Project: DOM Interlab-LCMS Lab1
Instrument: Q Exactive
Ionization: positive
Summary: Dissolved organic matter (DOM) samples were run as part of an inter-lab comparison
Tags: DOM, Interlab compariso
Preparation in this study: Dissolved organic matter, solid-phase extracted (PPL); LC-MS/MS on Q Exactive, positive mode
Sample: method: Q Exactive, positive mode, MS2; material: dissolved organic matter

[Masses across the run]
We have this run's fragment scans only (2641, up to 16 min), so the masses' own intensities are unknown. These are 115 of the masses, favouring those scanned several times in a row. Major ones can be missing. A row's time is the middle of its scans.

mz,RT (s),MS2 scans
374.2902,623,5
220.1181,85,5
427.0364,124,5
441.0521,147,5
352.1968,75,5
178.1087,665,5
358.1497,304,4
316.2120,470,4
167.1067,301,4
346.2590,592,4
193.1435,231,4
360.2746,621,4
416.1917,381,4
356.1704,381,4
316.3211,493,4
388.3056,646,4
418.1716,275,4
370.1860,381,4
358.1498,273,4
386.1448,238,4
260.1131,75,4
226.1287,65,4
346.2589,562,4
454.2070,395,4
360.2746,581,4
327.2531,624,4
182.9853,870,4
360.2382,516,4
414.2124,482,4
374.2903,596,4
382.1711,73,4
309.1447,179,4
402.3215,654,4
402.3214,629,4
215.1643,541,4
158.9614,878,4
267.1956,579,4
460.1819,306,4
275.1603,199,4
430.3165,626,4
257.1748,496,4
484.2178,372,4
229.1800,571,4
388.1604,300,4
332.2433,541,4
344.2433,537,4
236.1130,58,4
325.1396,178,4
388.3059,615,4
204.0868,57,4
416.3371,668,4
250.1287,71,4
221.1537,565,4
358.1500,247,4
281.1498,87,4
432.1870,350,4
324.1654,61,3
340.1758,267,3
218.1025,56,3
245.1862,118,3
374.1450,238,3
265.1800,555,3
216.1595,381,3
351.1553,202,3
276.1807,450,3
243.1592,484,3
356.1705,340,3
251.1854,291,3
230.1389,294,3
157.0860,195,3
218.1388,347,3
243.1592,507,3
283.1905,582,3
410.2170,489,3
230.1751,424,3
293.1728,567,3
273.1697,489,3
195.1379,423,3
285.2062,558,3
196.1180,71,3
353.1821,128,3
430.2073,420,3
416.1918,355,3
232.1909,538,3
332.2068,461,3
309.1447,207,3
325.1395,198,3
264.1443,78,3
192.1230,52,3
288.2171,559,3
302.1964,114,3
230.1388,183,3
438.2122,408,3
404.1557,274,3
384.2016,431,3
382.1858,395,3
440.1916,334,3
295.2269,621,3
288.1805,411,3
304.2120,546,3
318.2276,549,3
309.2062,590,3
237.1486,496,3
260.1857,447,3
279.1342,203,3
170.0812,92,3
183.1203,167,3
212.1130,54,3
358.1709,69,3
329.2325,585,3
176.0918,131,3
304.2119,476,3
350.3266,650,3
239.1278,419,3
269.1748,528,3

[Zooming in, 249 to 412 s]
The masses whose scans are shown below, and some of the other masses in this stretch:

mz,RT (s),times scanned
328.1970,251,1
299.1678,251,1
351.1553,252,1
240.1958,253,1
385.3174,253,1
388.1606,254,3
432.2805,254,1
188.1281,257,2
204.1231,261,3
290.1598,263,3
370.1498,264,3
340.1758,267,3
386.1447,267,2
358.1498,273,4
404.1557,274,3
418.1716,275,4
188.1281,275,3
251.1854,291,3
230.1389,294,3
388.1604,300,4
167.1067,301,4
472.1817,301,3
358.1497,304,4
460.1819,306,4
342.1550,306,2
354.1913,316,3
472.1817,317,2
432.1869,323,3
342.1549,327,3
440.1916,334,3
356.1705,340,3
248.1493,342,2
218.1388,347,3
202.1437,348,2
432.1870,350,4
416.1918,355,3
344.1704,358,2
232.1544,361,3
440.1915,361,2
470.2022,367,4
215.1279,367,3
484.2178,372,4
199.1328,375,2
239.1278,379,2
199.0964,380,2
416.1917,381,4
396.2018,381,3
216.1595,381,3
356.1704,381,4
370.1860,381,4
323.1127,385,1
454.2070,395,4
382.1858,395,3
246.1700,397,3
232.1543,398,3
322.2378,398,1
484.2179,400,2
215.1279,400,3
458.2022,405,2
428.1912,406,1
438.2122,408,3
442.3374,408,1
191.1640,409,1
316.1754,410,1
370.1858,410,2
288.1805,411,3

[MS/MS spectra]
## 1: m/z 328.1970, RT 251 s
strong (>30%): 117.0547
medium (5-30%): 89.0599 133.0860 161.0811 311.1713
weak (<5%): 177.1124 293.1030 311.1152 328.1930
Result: [M+NH4]+ of C13H26O8; a weak lead is COC(=O)COCCOCCOCCOCCOCCO or something close to it. Estimated probability 0.52.
Possible structures for C13H26O8 [M+NH4]+ (probability): COC(=O)COCCOCCOCCOCCOCCO, p=24%; none of these, p=76%
Peak formulas, by exact mass: 89.0599 = C4H9O2+; 117.0547 = C5H9O3+; 133.0860 = C6H13O3+ loss of C7H17NO5; 161.0811 = C7H13O4+; 177.1124 = C8H17O4+ loss of C5H13NO4; 311.1713 = C13H27O8+ loss of NH3; 328.1930 = C13H30NO8+ (precursor)

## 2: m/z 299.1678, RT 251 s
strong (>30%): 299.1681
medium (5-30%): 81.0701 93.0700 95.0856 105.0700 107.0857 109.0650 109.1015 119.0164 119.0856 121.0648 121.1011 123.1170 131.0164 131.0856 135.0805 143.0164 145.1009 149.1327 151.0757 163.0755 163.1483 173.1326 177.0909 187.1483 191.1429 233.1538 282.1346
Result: Ion formula probably C16H27O3S+. Estimated probability 0.75.
Peak formulas, by exact mass: 81.0701 = C6H9+; 93.0700 = C7H9+; 95.0856 = C7H11+; 105.0700 = C8H9+ loss of C8H18O3S; 107.0857 = C8H11+ loss of C8H16O3S; 109.0650 = C7H9O+ loss of C9H18O2S; 109.1015 = C8H13+ loss of C8H14O3S; 119.0164 = C4H7O2S+ loss of C12H20O; 119.0856 = C9H11+ loss of C7H16O3S; 121.0648 = C8H9O+ loss of C8H18O2S; 121.1011 = C9H13+ loss of C7H14O3S; 123.1170 = C9H15+ loss of C7H12O3S; 131.0164 = C5H7O2S+ loss of C11H20O; 131.0856 = C10H11+; 135.0805 = C9H11O+ loss of C7H16O2S; 143.0164 = C6H7O2S+ loss of C10H20O; 145.1009 = C11H13+; 149.1327 = C11H17+ loss of C5H10O3S; 151.0757 = C9H11O2+ loss of C7H16OS; 163.0755 = C10H11O2+; 163.1483 = C12H19+ loss of C4H8O3S; 173.1326 = C13H17+; 177.0909 = C11H13O2+; 187.1483 = C14H19+; 191.1429 = C13H19O+ loss of C3H8O2S; 233.1538 = C15H21O2+; 299.1681 = C16H27O3S+ (precursor)

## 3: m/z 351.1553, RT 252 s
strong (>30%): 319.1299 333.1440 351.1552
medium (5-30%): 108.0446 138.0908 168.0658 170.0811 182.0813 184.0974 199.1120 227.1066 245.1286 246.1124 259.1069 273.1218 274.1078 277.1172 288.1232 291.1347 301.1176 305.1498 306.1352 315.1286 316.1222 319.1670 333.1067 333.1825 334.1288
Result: Ion formula probably C17H23N2O6+. This scan alone may not settle the call. Estimated probability 0.74.
Peak formulas, by exact mass: 108.0446 = C6H6NO+; 138.0908 = C8H12NO+; 168.0658 = C8H10NO3+ loss of C9H13NO3; 170.0811 = C8H12NO3+ loss of C9H11NO3; 182.0813 = C9H12NO3+ loss of C8H11NO3; 184.0974 = C9H14NO3+ loss of C8H9NO3; 199.1120 = C14H15O+ loss of C3H8N2O5; 227.1066 = C15H15O2+ loss of C2H8N2O4; 245.1286 = C14H17N2O2+ loss of C3H6O4; 246.1124 = C14H16NO3+ loss of C3H7NO3; 273.1218 = C12H19NO6+•; 274.1078 = C15H16NO4+ loss of C2H7NO2; 288.1232 = C16H18NO4+ loss of CH5NO2; 291.1347 = C15H19N2O4+ loss of C2H4O2; 301.1176 = C16H17N2O4+; 305.1498 = C16H21N2O4+ loss of CH2O2; 319.1299 = C16H19N2O5+ loss of CH4O; 333.1440 = C17H21N2O5+ loss of H2O; 334.1288 = C17H20NO6+ loss of NH3; 351.1552 = C17H23N2O6+ (precursor)

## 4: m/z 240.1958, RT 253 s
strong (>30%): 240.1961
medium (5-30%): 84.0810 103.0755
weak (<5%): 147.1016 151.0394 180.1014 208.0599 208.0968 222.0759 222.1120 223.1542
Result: Ion formula probably C14H26NO2+. Estimated probability 0.75.
Possible structures for C14H25NO2 [M+H]+ (probability): methyl 2-cyclohexyl-2-piperidin-2-ylacetate, COC(=O)C(C1CCCCC1)C1CCCCN1, p=18%; none of these, p=82%
Peak formulas, by exact mass: 84.0810 = C5H10N+ loss of C9H16O2; 103.0755 = C5H11O2+ loss of C9H15N; 240.1961 = C14H26NO2+ (precursor)

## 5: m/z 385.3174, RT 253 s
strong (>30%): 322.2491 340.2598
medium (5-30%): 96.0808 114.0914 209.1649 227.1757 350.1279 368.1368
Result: Ranked ion formulas (unconfirmed): C20H41N4O3+ 0.45. Mass differences fit C2H7N to 340.2598. Low-mass fragments fit 114.0914 C6H12NO+, 96.0808 C6H10N+.

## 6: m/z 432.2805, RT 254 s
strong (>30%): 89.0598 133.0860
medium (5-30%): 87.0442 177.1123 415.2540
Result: Likely Nonaethylene glycol, OCCOCCOCCOCCOCCOCCOCCOCCOCCO (C18H38O10, [M+NH4]+). Estimated probability 0.88. Class: Organooxygen compounds.
Possible structures for C18H38O10 [M+NH4]+ (probability): Nonaethylene glycol, OCCOCCOCCOCCOCCOCCOCCOCCOCCO, p=88%; none of these, p=12%
Peak formulas, by exact mass: 87.0442 = C4H7O2+; 89.0598 = C4H9O2+ (piece *CCOCCO); 133.0860 = C6H13O3+ (piece *CCOCCOCCO); 177.1123 = C8H17O4+ (piece *CCOCCOCCOCCO); 415.2540 = C18H39O10+ loss of NH3

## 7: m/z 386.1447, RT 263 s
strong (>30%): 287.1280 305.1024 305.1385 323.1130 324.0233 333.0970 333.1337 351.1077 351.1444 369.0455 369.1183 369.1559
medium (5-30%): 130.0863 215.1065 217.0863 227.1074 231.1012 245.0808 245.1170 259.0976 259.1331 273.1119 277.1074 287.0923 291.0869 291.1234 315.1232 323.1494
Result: Ion C17H24NO9+, likely [M+NH4]+ of C17H20O9; structure open. Estimated probability 0.92.
Peak formulas, by exact mass: 215.1065 = C14H15O2+ loss of C3H9NO7; 217.0863 = C13H13O3+ loss of C4H11NO6; 227.1074 = C15H15O2+; 231.1012 = C14H15O3+ loss of C3H9NO6; 245.0808 = C14H13O4+; 245.1170 = C15H17O3+ loss of C2H7NO6; 259.0976 = C15H15O4+; 259.1331 = C16H19O3+ loss of CH5NO6; 273.1119 = C16H17O4+; 277.1074 = C15H17O5+ loss of C2H7NO4; 287.0923 = C16H15O5+; 291.0869 = C15H15O6+; 291.1234 = C16H19O5+ loss of CH5NO4; 305.1024 = C16H17O6+; 323.1130 = C16H19O7+ loss of CH5NO2; 333.0970 = C17H17O7+ loss of 2 H2O + NH3; 351.1077 = C17H19O8+ loss of H2O + NH3; 369.1183 = C17H21O9+ loss of NH3

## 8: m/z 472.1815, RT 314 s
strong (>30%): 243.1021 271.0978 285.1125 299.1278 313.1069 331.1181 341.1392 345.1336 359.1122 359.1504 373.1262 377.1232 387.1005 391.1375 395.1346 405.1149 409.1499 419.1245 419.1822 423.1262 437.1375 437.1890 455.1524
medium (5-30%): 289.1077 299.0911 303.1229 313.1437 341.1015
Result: Composition C21H30NO11+; not identified further.

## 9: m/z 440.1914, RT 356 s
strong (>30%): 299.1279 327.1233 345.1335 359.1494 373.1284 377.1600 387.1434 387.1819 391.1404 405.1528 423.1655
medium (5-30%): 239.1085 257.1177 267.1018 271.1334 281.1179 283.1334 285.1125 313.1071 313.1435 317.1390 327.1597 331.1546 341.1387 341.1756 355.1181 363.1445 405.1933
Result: Ion C21H30NO9+, likely [M+NH4]+ of C21H26O9; structure open. Estimated probability 0.97.
Peak formulas, by exact mass: 257.1177 = C16H17O3+ loss of C5H13NO6; 271.1334 = C17H19O3+ loss of C4H11NO6; 281.1179 = C18H17O3+; 283.1334 = C18H19O3+; 299.1279 = C18H19O4+; 313.1071 = C18H17O5+; 313.1435 = C19H21O4+; 317.1390 = C18H21O5+ loss of C3H9NO4; 327.1233 = C19H19O5+; 327.1597 = C20H23O4+; 331.1546 = C19H23O5+ loss of C2H7NO4; 341.1387 = C20H21O5+; 345.1335 = C19H21O6+; 355.1181 = C20H19O6+; 359.1494 = C20H23O6+; 363.1445 = C19H23O7+ loss of C2H7NO2; 373.1284 = C20H21O7+; 377.1600 = C20H25O7+ loss of CH5NO2; 387.1434 = C21H23O7+ loss of 2 H2O + NH3; 391.1404 = C20H23O8+; 423.1655 = C21H27O9+ loss of NH3

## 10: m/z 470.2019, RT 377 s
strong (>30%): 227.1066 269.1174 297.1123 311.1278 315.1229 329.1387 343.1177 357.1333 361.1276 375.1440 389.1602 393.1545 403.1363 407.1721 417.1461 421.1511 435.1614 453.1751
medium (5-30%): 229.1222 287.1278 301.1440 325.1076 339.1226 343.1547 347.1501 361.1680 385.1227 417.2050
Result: Ion C22H32NO10+, likely [M+NH4]+ of C22H28O10; structure open. Estimated probability 0.97.
Peak formulas, by exact mass: 227.1066 = C15H15O2+; 229.1222 = C15H17O2+; 287.1278 = C17H19O4+ loss of C5H13NO6; 301.1440 = C18H21O4+ loss of C4H11NO6; 311.1278 = C19H19O4+; 325.1076 = C19H17O5+; 329.1387 = C19H21O5+; 339.1226 = C20H19O5+; 343.1177 = C19H19O6+; 343.1547 = C20H23O5+; 347.1501 = C19H23O6+ loss of C3H9NO4; 357.1333 = C20H21O6+; 361.1276 = C19H21O7+; 375.1440 = C20H23O7+; 389.1602 = C21H25O7+; 393.1545 = C20H25O8+ loss of C2H7NO2; 453.1751 = C22H29O10+ loss of NH3

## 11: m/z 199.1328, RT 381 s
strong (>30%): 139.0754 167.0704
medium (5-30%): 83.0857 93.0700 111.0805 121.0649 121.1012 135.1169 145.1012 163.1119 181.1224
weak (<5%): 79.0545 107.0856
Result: Ion C11H19O3+, likely [M+H]+ of C11H18O3; structure open. Estimated probability 0.79.
Peak formulas, by exact mass: 79.0545 = C6H7+ loss of C5H12O3; 83.0857 = C6H11+ loss of C5H8O3; 93.0700 = C7H9+ loss of C4H10O3; 107.0856 = C8H11+ loss of C3H8O3; 111.0805 = C7H11O+ loss of C4H8O2; 121.0649 = C8H9O+; 121.1012 = C9H13+ loss of C2H6O3; 135.1169 = C10H15+ loss of CH2O2 + H2O; 139.0754 = C8H11O2+ loss of C3H8O; 145.1012 = C11H13+ loss of 3 H2O; 163.1119 = C11H15O+ loss of 2 H2O; 181.1224 = C11H17O2+ loss of H2O

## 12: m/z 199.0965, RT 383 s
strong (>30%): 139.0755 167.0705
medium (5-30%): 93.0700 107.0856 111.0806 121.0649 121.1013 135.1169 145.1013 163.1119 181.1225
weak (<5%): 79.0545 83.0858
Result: Ion C10H15O4+, likely [M+H]+ of C10H14O4; structure open. Estimated probability 0.88.
Peak formulas, by exact mass: 79.0545 = C6H7+ loss of C4H8O4; 83.0858 = C6H11+ loss of C4H4O4; 93.0700 = C7H9+ loss of C3H6O4; 107.0856 = C8H11+ loss of C2H4O4; 111.0806 = C7H11O+ loss of C3H4O3; 121.0649 = C8H9O+ loss of C2H6O3; 121.1013 = C9H13+ loss of CH2O4; 139.0755 = C8H11O2+ loss of C2H4O2; 167.0705 = C9H11O3+ loss of CH4O

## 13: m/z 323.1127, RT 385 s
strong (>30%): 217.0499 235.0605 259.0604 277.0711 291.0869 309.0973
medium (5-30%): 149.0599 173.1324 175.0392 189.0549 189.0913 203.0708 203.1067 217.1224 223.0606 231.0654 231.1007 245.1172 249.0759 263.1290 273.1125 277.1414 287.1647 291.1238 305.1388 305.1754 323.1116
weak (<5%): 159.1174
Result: Ion C16H19O7+, likely [M+H]+ of C16H18O7; structure open. Estimated probability 0.87.
Peak formulas, by exact mass: 149.0599 = C9H9O2+ loss of C7H10O5; 159.1174 = C12H15+ loss of C4H4O7; 173.1324 = C13H17+ loss of C3H2O7; 175.0392 = C10H7O3+ loss of C6H12O4; 189.0549 = C11H9O3+ loss of C5H10O4; 189.0913 = C12H13O2+ loss of C4H6O5; 203.0708 = C12H11O3+ loss of C4H8O4; 203.1067 = C13H15O2+ loss of C3H4O5; 217.0499 = C12H9O4+ loss of C4H10O3; 217.1224 = C14H17O2+ loss of C2H2O5; 223.0606 = C11H11O5+ loss of C5H8O2; 231.0654 = C13H11O4+ loss of C3H8O3; 235.0605 = C12H11O5+ loss of C4H8O2; 245.1172 = C15H17O3+ loss of CH2O4; 249.0759 = C13H13O5+ loss of C3H6O2; 259.0604 = C14H11O5+; 277.0711 = C14H13O6+ loss of C2H6O; 291.0869 = C15H15O6+ loss of CH4O; 309.0973 = C15H17O7+ loss of CH2; 323.1116 = C16H19O7+ (precursor)

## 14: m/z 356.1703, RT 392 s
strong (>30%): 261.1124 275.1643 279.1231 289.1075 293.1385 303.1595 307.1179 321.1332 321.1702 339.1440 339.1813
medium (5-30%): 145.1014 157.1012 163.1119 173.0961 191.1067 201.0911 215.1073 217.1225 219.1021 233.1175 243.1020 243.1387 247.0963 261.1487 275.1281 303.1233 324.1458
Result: Ion C17H26NO7+, likely [M+NH4]+ of C17H22O7; structure open. Estimated probability 0.99.
Peak formulas, by exact mass: 145.1014 = C11H13+; 157.1012 = C12H13+ loss of C5H13NO7; 163.1119 = C11H15O+ loss of C6H11NO6; 173.0961 = C12H13O+ loss of C5H13NO6; 191.1067 = C12H15O2+ loss of C5H11NO5; 215.1073 = C14H15O2+; 217.1225 = C14H17O2+ loss of C3H9NO5; 219.1021 = C13H15O3+ loss of C4H11NO4; 233.1175 = C14H17O3+ loss of C3H9NO4; 243.1020 = C15H15O3+; 243.1387 = C16H19O2+; 247.0963 = C14H15O4+; 261.1124 = C15H17O4+; 261.1487 = C16H21O3+ loss of CH5NO4; 275.1281 = C16H19O4+; 279.1231 = C15H19O5+ loss of C2H7NO2; 289.1075 = C16H17O5+; 293.1385 = C16H21O5+ loss of CH5NO2; 303.1233 = C17H19O5+ loss of 2 H2O + NH3; 307.1179 = C16H19O6+; 321.1332 = C17H21O6+ loss of H2O + NH3; 339.1440 = C17H23O7+ loss of NH3

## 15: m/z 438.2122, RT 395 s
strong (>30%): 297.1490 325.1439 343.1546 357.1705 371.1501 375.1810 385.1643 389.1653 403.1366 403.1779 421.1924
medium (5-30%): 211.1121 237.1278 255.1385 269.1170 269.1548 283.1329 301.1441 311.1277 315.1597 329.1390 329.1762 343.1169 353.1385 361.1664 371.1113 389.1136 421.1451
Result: Ion C22H32NO8+, likely [M+NH4]+ of C22H28O8; structure open. Estimated probability 0.96. Class: Prenol lipids.
Peak formulas, by exact mass: 211.1121 = C15H15O+; 237.1278 = C17H17O+; 255.1385 = C17H19O2+ loss of C5H13NO6; 269.1548 = C18H21O2+ loss of C4H11NO6; 297.1490 = C19H21O3+; 301.1441 = C18H21O4+ loss of C4H11NO4; 311.1277 = C19H19O4+; 315.1597 = C19H23O4+ loss of C3H9NO4; 325.1439 = C20H21O4+; 329.1390 = C19H21O5+; 343.1169 = C19H19O6+; 343.1546 = C20H23O5+; 353.1385 = C21H21O5+; 357.1705 = C21H25O5+; 371.1501 = C21H23O6+; 375.1810 = C21H27O6+ loss of CH5NO2; 385.1643 = C22H25O6+ loss of 2 H2O + NH3

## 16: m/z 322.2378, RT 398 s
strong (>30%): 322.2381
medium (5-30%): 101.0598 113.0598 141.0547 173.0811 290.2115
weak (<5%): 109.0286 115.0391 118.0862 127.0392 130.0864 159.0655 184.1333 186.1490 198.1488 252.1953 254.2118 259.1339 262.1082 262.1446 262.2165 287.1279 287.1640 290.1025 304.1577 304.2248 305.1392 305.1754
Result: Ion formula probably C19H32NO3+. Estimated probability 0.83.
Peak formulas, by exact mass: 101.0598 = C5H9O2+; 109.0286 = C6H5O2+; 113.0598 = C6H9O2+; 115.0391 = C5H7O3+; 118.0862 = C5H12NO2+; 127.0392 = C6H7O3+ loss of C13H25N; 130.0864 = C6H12NO2+ loss of C13H20O; 141.0547 = C7H9O3+ loss of C12H23N; 184.1333 = C10H18NO2+ loss of C9H14O; 186.1490 = C10H20NO2+ loss of C9H12O; 198.1488 = C11H20NO2+ loss of C8H12O; 252.1953 = C15H26NO2+ loss of C4H6O; 254.2118 = C15H28NO2+ loss of C4H4O; 262.2165 = C17H28NO+ loss of C2H4O2; 290.2115 = C18H28NO2+ loss of CH4O; 322.2381 = C19H32NO3+ (precursor)

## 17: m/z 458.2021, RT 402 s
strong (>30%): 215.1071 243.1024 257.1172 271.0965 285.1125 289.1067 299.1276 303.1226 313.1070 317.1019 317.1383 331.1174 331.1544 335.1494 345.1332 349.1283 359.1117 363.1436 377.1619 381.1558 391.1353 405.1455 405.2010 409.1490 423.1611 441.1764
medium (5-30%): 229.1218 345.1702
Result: Composition C21H32NO10+; not identified further. Estimated probability 1.00.
Peak formulas, by exact mass: 215.1071 = C14H15O2+; 229.1218 = C15H17O2+; 243.1024 = C15H15O3+; 299.1276 = C18H19O4+; 313.1070 = C18H17O5+; 317.1383 = C18H21O5+; 331.1174 = C18H19O6+; 331.1544 = C19H23O5+; 335.1494 = C18H23O6+ loss of C3H9NO4; 345.1332 = C19H21O6+; 345.1702 = C20H25O5+; 349.1283 = C18H21O7+; 359.1117 = C19H19O7+; 363.1436 = C19H23O7+; 381.1558 = C19H25O8+ loss of C2H7NO2; 405.2010 = C18H31NO9+•; 409.1490 = C20H25O9+; 441.1764 = C21H29O10+ loss of NH3

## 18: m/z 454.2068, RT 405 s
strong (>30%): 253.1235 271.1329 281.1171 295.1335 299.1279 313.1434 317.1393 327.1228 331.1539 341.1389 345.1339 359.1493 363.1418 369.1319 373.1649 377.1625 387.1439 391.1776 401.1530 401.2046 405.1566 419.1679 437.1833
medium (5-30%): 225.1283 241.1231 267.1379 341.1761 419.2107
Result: Composition C22H32NO9+; not identified further. Estimated probability 1.00.
Peak formulas, by exact mass: 225.1283 = C16H17O+; 241.1231 = C16H17O2+; 271.1329 = C17H19O3+ loss of C5H13NO6; 295.1335 = C19H19O3+; 313.1434 = C19H21O4+; 317.1393 = C18H21O5+ loss of C4H11NO4; 327.1228 = C19H19O5+; 331.1539 = C19H23O5+ loss of C3H9NO4; 341.1389 = C20H21O5+; 341.1761 = C21H25O4+; 345.1339 = C19H21O6+; 359.1493 = C20H23O6+; 373.1649 = C21H25O6+; 387.1439 = C21H23O7+; 401.2046 = C19H31NO8+•

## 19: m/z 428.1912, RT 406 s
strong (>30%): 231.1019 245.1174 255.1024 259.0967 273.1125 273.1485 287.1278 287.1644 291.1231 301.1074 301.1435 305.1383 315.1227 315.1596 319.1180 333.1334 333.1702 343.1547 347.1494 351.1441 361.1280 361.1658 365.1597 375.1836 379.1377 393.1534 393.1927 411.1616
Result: Ion C20H30NO9+, likely [M+NH4]+ of C20H26O9; structure open. Estimated probability 0.94.
Peak formulas, by exact mass: 231.1019 = C14H15O3+ loss of C6H15NO6; 245.1174 = C15H17O3+ loss of C5H13NO6; 273.1485 = C17H21O3+ loss of C3H9NO6; 287.1278 = C17H19O4+; 287.1644 = C18H23O3+ loss of C2H7NO6; 291.1231 = C16H19O5+ loss of C4H11NO4; 301.1074 = C17H17O5+; 301.1435 = C18H21O4+; 305.1383 = C17H21O5+ loss of C3H9NO4; 315.1227 = C18H19O5+; 315.1596 = C19H23O4+; 319.1180 = C17H19O6+; 333.1334 = C18H21O6+; 333.1702 = C19H25O5+ loss of CH5NO4; 347.1494 = C19H23O6+; 351.1441 = C18H23O7+ loss of C2H7NO2; 361.1280 = C19H21O7+; 365.1597 = C19H25O7+ loss of CH5NO2; 393.1534 = C20H25O8+ loss of H2O + NH3

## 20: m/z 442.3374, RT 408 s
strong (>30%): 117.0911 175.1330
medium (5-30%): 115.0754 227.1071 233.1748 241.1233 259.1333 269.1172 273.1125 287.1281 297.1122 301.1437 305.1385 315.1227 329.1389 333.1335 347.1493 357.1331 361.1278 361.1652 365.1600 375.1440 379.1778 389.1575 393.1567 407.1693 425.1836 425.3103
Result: [M+NH4]+ of C21H44O8; probably PPG (7), CC(O)COC(C)COC(C)COC(C)COC(C)COC(C)COC(C)CO or a near isomer. Estimated probability 0.78. Class: Organooxygen compounds.
Possible structures for C21H44O8 [M+NH4]+ (probability): PPG (7), CC(O)COC(C)COC(C)COC(C)COC(C)COC(C)COC(C)CO, p=16%; none of these, p=84%
Peak formulas, by exact mass: 115.0754 = C6H11O2+; 117.0911 = C6H13O2+; 175.1330 = C9H19O3+; 233.1748 = C12H25O4+; 425.3103 = C21H45O8+ loss of NH3

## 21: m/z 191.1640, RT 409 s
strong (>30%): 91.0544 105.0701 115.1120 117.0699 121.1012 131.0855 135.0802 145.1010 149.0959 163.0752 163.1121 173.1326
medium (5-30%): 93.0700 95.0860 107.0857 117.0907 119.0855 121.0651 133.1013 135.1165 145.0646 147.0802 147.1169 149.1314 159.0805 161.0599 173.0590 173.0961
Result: Ion formula probably C10H23O3+. This scan alone may not settle the call.

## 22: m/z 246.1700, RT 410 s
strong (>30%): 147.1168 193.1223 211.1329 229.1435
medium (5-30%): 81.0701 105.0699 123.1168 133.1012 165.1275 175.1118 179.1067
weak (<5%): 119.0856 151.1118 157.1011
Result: Likely the lipid FA 12:2;O2 (C12H20O4, [M+NH4]+). Estimated probability 0.71.
Peak formulas, by exact mass: 81.0701 = C6H9+ loss of C6H15NO4; 105.0699 = C8H9+; 119.0856 = C9H11+; 123.1168 = C9H15+ loss of C3H9NO4; 133.1012 = C10H13+; 147.1168 = C11H15+; 151.1118 = C10H15O+; 157.1011 = C12H13+; 165.1275 = C11H17O+; 175.1118 = C12H15O+; 179.1067 = C11H15O2+; 193.1223 = C12H17O2+ loss of 2 H2O + NH3; 211.1329 = C12H19O3+ loss of H2O + NH3; 229.1435 = C12H21O4+ loss of NH3

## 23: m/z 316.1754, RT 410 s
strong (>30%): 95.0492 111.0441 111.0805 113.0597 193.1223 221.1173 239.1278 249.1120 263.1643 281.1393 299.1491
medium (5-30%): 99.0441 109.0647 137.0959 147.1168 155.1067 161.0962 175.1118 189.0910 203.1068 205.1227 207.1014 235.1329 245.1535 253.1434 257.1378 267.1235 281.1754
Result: Ion C15H26NO6+, likely [M+NH4]+ of C15H22O6; structure open. Estimated probability 0.95.
Peak formulas, by exact mass: 95.0492 = C6H7O+; 99.0441 = C5H7O2+; 109.0647 = C7H9O+; 111.0441 = C6H7O2+; 111.0805 = C7H11O+; 113.0597 = C6H9O2+; 137.0959 = C9H13O+ loss of C6H13NO5; 147.1168 = C11H15+ loss of C4H11NO6; 155.1067 = C9H15O2+ loss of C6H11NO4; 161.0962 = C11H13O+; 175.1118 = C12H15O+; 189.0910 = C12H13O2+; 193.1223 = C12H17O2+ loss of C3H9NO4; 203.1068 = C13H15O2+; 205.1227 = C13H17O2+; 207.1014 = C12H15O3+; 221.1173 = C13H17O3+; 235.1329 = C14H19O3+; 239.1278 = C13H19O4+ loss of C2H7NO2; 249.1120 = C14H17O4+; 253.1434 = C14H21O4+ loss of CH5NO2; 257.1378 = C13H21O5+ loss of C2H5NO; 267.1235 = C14H19O5+; 281.1393 = C15H21O5+ loss of H2O + NH3; 299.1491 = C15H23O6+ loss of NH3

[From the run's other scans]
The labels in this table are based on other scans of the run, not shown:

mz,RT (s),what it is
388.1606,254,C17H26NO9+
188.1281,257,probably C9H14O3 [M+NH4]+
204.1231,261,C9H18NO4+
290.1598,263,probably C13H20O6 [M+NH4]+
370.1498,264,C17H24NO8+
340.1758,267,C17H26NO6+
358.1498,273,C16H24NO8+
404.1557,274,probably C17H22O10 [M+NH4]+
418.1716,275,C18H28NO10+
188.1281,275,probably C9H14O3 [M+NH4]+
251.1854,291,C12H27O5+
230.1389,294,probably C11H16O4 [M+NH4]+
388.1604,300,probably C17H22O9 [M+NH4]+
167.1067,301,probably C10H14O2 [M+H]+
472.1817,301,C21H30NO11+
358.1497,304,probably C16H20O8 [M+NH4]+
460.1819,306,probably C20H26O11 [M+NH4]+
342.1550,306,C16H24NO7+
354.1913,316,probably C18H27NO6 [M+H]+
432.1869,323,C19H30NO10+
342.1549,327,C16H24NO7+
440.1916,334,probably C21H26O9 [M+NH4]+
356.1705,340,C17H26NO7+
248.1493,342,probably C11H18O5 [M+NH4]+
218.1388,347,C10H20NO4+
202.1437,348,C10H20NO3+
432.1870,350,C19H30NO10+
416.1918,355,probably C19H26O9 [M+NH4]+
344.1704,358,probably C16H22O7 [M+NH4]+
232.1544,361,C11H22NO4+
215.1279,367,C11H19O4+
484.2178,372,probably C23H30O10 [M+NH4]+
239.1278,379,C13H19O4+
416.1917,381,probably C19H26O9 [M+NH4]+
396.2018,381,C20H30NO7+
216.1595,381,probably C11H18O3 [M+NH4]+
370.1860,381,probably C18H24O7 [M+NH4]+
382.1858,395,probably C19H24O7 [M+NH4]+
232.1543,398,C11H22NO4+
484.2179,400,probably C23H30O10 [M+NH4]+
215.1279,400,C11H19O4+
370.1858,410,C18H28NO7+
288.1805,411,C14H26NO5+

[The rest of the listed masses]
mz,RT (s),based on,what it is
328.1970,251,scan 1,"tentatively COC(=O)COCCOCCOCCOCCOCCO or an isomer, C13H26O8 [M+NH4]+, usually a lab contaminant"
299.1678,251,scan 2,tentatively C16H27O3S+
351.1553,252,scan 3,tentatively C17H23N2O6+
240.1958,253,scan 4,tentatively C14H26NO2+
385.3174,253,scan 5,unknown
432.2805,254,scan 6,"likely Nonaethylene glycol, C18H38O10 [M+NH4]+, usually a lab contaminant"
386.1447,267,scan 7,probably C17H20O9 [M+NH4]+
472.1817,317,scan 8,probably C21H30NO11+
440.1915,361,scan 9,probably C21H26O9 [M+NH4]+
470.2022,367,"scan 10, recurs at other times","probably C22H28O10 [M+NH4]+ (perhaps background, or a peak's tail)"
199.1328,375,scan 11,probably C11H18O3 [M+H]+
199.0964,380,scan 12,probably C10H14O4 [M+H]+
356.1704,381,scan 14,probably C17H22O7 [M+NH4]+
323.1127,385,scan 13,probably C16H18O7 [M+H]+
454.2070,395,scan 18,C22H32NO9+
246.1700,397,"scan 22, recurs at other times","likely FA 12:2;O2, C12H20O4 [M+NH4]+ (perhaps background, or a peak's tail)"
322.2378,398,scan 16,tentatively C19H32NO3+
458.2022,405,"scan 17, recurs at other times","C21H32NO10+ (perhaps background, or a peak's tail)"
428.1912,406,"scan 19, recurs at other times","probably C20H26O9 [M+NH4]+ (perhaps background, or a peak's tail)"
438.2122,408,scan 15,probably C22H28O8 [M+NH4]+
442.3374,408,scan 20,"likely PPG (7) or an isomer, C21H44O8 [M+NH4]+, usually a lab contaminant"
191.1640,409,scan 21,tentatively C10H23O3+
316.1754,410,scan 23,probably C15H22O6 [M+NH4]+